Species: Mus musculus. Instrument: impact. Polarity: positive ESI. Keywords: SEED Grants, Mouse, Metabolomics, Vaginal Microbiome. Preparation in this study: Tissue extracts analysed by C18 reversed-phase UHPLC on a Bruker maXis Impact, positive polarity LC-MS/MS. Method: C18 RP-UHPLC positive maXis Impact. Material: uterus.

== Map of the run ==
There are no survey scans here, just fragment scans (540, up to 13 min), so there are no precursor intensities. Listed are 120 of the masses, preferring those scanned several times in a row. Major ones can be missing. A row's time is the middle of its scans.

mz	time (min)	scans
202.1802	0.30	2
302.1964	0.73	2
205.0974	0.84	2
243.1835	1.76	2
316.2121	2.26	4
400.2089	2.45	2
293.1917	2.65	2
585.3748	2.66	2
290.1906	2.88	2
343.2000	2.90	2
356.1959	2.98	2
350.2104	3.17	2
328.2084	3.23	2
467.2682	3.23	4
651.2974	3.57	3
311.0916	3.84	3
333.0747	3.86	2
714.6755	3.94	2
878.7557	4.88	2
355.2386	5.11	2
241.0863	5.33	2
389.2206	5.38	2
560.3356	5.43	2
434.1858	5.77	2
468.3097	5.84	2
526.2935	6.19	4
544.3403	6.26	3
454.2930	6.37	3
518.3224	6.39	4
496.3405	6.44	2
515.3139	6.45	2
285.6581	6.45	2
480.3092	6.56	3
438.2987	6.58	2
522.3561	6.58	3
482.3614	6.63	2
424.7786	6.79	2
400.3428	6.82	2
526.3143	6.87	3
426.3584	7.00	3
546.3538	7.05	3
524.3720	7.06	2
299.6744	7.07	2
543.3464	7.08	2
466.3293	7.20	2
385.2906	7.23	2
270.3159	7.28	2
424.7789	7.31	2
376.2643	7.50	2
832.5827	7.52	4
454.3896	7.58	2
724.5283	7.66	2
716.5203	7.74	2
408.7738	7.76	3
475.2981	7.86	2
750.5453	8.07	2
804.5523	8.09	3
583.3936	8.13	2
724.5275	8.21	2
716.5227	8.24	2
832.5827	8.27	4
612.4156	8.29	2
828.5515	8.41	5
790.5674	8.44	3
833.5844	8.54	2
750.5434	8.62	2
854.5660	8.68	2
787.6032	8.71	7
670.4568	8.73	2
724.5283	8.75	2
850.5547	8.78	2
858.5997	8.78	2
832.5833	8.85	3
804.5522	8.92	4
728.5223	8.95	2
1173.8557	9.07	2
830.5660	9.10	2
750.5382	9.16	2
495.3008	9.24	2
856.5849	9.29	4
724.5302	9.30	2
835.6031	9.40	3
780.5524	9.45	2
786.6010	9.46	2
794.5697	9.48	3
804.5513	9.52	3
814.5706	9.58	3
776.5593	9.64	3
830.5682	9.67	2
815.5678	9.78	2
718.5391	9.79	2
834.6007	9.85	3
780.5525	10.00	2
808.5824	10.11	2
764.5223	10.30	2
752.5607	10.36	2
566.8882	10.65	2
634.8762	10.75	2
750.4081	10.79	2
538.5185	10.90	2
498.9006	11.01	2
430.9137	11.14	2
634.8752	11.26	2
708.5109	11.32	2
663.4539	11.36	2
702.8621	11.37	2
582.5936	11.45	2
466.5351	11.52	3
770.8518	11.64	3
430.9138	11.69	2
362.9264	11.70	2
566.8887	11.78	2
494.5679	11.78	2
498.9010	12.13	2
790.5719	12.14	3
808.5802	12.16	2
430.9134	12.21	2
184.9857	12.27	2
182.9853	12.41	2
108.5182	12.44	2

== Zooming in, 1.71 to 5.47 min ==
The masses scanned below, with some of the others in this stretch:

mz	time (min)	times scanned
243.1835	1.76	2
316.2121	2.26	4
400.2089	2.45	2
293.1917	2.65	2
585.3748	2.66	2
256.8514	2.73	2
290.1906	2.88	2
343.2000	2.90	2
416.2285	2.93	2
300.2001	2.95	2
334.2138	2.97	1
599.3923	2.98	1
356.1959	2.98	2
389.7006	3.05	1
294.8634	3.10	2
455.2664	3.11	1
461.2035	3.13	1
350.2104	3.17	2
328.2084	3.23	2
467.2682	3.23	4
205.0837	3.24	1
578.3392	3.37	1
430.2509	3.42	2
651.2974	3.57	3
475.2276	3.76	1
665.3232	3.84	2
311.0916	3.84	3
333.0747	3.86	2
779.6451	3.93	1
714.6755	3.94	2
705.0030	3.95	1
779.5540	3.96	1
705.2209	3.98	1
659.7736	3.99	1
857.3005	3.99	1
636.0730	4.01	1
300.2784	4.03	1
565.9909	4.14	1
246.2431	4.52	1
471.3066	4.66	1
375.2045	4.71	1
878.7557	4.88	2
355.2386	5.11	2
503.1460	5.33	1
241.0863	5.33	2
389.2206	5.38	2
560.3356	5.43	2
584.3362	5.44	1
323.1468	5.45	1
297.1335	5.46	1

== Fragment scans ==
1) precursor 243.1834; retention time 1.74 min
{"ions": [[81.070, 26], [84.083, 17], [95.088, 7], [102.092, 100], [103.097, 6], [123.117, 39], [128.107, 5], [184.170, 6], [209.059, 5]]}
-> By mass alone: 123.117 C9H15+, 102.092 C5H12NO+, 81.070 C6H9+.

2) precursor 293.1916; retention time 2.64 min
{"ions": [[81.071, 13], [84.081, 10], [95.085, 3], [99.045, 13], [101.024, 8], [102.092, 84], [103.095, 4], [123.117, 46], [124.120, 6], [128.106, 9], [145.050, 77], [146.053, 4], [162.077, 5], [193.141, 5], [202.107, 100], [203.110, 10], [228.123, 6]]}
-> By mass alone: 102.092 C5H12NO+, 84.081 C5H10N+, 81.071 C6H9+.

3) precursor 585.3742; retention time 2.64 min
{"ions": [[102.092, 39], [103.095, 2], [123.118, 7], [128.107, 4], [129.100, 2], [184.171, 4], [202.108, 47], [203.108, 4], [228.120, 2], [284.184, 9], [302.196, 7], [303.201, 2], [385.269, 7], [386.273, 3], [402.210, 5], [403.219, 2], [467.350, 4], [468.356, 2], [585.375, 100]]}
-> Likely formula C30H52N2O9 ([M+H]+, ion C30H53N2O9+). Confidence 0.72.
Peaks: m/z 102.092 C5H12NO+ | m/z 123.118 C9H15+ | m/z 128.107 C7H14NO+ | m/z 184.171 C11H22NO+ | m/z 202.108 C9H16NO4+ | m/z 203.108 C13H15O2+ | m/z 302.196 C15H28NO5+ | m/z 467.350 C26H47N2O5+ | m/z 585.375 C30H53N2O9+ (precursor)

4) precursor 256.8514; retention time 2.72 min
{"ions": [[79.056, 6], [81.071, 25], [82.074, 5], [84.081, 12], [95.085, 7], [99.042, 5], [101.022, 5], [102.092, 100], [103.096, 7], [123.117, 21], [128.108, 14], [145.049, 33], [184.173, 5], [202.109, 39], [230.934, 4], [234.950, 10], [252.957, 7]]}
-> Unknown.

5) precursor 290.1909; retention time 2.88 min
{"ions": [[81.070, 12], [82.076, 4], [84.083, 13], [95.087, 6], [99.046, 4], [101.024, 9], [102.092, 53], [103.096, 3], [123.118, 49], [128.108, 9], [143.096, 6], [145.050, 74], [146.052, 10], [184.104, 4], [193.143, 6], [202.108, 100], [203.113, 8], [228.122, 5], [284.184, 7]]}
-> By mass alone: 123.118 C9H15+, 102.092 C5H12NO+, 81.070 C6H9+.

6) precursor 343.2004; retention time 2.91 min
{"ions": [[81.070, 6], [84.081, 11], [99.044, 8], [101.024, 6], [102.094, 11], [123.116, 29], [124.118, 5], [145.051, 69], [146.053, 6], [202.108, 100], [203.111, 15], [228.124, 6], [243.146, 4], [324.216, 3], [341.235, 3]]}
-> By mass alone: 99.044 C5H7O2+, 84.081 C5H10N+, 81.070 C6H9+.

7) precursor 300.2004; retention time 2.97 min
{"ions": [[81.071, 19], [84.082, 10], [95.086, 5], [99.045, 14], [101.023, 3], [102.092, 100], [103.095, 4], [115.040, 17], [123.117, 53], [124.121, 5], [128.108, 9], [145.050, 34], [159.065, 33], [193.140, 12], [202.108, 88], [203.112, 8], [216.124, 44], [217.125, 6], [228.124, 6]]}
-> Probably not a sample metabolite as such: magnesium adduct ion, MgC12H31NO4Na+. Confidence 0.56.

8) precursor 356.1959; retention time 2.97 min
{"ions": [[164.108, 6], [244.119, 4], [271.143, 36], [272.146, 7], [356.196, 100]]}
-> Likely formula C18H27N3O3 ([M+Na]+, ion C18H27N3NaO3+). Another ion of the same compound would help confirm this. Confidence 0.80.
Peaks: m/z 164.108 C10H14NO+ | m/z 271.143 C14H20N2NaO2+ (C4H7NO lost) | m/z 356.196 C18H27N3NaO3+ (precursor)

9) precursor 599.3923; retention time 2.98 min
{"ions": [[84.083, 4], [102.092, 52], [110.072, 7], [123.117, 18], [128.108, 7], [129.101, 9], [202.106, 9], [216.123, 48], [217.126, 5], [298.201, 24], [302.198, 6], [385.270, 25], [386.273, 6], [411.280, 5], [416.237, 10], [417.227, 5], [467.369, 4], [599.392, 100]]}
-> By mass alone: 128.108 C7H14NO+, 123.117 C9H15+, 110.072 C5H8N3+, 102.092 C5H12NO+.

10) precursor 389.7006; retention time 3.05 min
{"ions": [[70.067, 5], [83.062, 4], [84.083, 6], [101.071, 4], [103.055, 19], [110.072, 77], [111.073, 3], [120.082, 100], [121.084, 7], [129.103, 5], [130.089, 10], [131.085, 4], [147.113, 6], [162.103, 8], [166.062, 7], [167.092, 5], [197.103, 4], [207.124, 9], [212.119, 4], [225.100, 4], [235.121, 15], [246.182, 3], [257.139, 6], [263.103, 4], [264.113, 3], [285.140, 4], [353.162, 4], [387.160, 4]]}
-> By mass alone: 162.103 C9H12N3+, 147.113 C6H15N2O2+, 110.072 C5H8N3+. Possible markers: 110.072 (histidine immonium).

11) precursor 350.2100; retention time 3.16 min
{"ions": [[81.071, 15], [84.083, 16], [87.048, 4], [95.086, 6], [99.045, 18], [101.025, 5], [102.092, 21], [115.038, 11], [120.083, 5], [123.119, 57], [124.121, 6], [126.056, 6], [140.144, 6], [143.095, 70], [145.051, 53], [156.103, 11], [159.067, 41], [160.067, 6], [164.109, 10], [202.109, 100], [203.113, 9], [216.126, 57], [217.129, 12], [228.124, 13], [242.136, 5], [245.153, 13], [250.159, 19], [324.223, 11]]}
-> By mass alone: 159.067 C8H7N4+, 145.051 C7H5N4+, 140.144 C9H18N+, 102.092 C5H12NO+, 95.086 C7H11+.

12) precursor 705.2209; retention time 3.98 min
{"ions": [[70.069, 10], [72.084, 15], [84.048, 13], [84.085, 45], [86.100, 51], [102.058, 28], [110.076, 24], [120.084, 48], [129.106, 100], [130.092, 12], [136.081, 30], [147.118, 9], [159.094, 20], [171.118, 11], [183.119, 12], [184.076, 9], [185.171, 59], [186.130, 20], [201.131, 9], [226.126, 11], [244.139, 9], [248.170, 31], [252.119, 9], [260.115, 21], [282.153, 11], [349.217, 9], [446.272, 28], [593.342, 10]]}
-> By mass alone: 171.118 C13H15+, 147.118 C11H15+.

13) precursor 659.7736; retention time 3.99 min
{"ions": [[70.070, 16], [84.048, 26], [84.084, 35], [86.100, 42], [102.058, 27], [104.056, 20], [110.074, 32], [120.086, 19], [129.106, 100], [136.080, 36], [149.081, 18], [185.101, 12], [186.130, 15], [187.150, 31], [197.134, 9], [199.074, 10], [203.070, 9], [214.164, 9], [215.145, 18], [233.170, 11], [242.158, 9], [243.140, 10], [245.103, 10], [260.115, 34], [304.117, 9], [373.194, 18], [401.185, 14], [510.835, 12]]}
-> By mass alone: 149.081 C6H13O4+.

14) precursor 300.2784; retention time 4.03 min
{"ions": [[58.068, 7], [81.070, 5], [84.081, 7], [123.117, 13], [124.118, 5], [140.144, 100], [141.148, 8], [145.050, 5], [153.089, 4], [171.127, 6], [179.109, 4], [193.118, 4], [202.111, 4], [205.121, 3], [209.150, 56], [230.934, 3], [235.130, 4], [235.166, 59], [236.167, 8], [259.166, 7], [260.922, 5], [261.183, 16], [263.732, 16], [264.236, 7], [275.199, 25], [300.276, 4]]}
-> By mass alone: 84.081 C5H10N+, 81.070 C6H9+.

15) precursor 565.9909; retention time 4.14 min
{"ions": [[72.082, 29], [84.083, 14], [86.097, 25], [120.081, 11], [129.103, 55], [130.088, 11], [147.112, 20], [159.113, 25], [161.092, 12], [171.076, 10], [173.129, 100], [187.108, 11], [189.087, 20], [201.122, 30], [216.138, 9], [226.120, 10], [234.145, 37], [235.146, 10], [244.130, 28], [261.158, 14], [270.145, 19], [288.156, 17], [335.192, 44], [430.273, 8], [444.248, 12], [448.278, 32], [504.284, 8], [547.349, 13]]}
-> By mass alone: 173.129 C8H17N2O2+, 161.092 C6H13N2O3+, 129.103 C6H13N2O+, 120.081 C8H10N+.

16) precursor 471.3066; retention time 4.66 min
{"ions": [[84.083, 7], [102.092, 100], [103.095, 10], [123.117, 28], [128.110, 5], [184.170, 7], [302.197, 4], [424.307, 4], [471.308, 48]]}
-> Likely formula C24H42N2O7 ([M+H]+, ion C24H43N2O7+). Confidence 0.80.
Peaks: m/z 102.092 C5H12NO+ | m/z 123.117 C9H15+ | m/z 184.170 C11H22NO+ | m/z 471.308 C24H43N2O7+ (precursor)

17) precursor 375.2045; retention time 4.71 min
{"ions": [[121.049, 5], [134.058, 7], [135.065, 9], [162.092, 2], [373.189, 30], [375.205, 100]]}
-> The ion is C22H28N2NaO2+. Another ion of the same compound would help confirm this.

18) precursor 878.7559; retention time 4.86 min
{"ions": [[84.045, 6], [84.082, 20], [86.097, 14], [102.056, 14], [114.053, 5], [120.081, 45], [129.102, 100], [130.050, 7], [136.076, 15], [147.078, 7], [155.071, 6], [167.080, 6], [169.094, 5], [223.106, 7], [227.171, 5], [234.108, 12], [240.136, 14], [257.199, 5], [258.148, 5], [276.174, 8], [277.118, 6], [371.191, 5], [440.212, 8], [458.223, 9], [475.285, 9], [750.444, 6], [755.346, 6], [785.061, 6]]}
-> By mass alone: 155.071 C8H11O3+, 136.076 C8H10NO+, 130.050 C5H8NO3+, 129.102 C6H13N2O+, 120.081 C8H10N+, 102.056 C4H8NO2+, 86.097 C5H12N+, 84.045 C4H6NO+. Possible markers: 136.076 (tyrosine immonium), 120.081 (phenylalanine immonium).

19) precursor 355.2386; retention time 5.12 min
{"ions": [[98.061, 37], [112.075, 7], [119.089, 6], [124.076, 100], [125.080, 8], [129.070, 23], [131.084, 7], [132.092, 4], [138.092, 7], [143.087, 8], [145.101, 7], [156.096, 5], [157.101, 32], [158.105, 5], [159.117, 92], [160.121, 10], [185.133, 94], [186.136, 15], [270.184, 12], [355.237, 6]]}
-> Tentative composition C22H31N2O2+. Confidence 0.77.
Peaks: m/z 98.061 C5H8NO+ | m/z 124.076 C7H10NO+ | m/z 129.070 C10H9+ | m/z 138.092 C8H12NO+ | m/z 143.087 C11H11+ | m/z 145.101 C11H13+ | m/z 157.101 C12H13+ | m/z 159.117 C12H15+ | m/z 185.133 C14H17+ | m/z 355.237 C22H31N2O2+ (precursor)

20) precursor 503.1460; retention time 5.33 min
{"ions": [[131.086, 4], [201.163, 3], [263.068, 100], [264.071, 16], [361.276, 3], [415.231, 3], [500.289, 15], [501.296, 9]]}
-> Tentative composition C30H24NaO6+.

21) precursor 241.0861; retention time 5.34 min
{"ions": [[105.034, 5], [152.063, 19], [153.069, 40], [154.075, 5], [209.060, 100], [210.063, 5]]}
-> [M+H]+ of Methyl 2-benzoylbenzoate (C15H12O3); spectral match. COC(=O)c1ccccc1C(=O)c1ccccc1.
Peaks: m/z 105.034 C7H5O+ benzoyl | m/z 152.063 C12H8+• | m/z 153.069 C12H9+ (C3H4O3 lost) | m/z 209.060 C14H9O2+ (CH4O lost)

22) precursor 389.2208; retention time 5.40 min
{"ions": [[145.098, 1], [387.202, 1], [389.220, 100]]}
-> Tentative composition C23H30N2NaO2+. A better scan would help confirm this. Confidence 0.80.
Peaks: m/z 145.098 C6H13N2O2+ | m/z 389.220 C23H30N2NaO2+ (precursor)

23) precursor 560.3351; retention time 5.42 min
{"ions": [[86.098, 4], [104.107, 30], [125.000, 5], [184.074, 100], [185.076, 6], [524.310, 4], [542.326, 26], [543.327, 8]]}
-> Probably LPC 20:4;O, C28H50NO8P, as [M+H]+. Confidence 0.81.
Peaks: m/z 104.107 C5H14NO+ | m/z 125.000 C2H6O4P+ | m/z 542.326 C28H49NO7P+ (H2O lost)

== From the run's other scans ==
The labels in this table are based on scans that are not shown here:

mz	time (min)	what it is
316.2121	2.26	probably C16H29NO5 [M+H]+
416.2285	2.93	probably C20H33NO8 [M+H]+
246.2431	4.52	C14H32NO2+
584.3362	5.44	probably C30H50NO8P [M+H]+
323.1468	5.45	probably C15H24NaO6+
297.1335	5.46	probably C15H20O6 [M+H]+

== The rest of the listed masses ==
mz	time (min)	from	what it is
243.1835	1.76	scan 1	no label
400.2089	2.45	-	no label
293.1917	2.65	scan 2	no label
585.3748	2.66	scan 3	probably C30H52N2O9 [M+H]+
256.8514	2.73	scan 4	no label
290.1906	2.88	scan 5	no label
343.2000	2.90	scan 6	no label
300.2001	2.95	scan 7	probably a magnesium adduct ion
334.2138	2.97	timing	probably [M+H]+ of the molecule that gives 356.1959 (C18H27N3O3)
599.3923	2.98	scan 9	no label
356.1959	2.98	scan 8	probably C18H27N3O3 [M+Na]+
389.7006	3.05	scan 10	no label
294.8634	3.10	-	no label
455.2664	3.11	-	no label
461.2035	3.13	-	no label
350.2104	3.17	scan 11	no label
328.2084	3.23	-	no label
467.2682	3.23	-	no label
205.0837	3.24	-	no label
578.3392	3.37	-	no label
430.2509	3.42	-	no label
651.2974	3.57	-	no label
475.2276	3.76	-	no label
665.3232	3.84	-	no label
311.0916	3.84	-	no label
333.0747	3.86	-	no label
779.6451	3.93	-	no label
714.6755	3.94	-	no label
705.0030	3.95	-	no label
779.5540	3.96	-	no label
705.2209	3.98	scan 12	no label
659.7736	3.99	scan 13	no label
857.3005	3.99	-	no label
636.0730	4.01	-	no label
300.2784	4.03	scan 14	no label
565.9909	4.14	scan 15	no label
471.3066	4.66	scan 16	probably C24H42N2O7 [M+H]+
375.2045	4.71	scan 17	probably C22H28N2NaO2+
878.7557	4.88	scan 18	no label
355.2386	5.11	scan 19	tentatively C22H31N2O2+
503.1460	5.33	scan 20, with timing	probably [2M+Na]+ of the molecule that gives 241.0863 (putatively Methyl 2-benzoylbenzoate), usually a lab contaminant
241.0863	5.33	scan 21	putatively Methyl 2-benzoylbenzoate, C15H12O3 [M+H]+, usually a lab contaminant
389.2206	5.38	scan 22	tentatively C23H30N2NaO2+
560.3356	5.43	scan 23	likely LPC 20:4;O, C28H50NO8P [M+H]+

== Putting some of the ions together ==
- At 2.98 min, 2 masses probably come from one molecule, C18H27N3O3: 356.1959 [M+Na]+ and 334.2138 [M+H]+.
- At 5.33 min, 2 masses probably come from one molecule, putatively Methyl 2-benzoylbenzoate (C15H12O3), usually a lab contaminant: 241.0863 [M+H]+ and 503.1460 [2M+Na]+.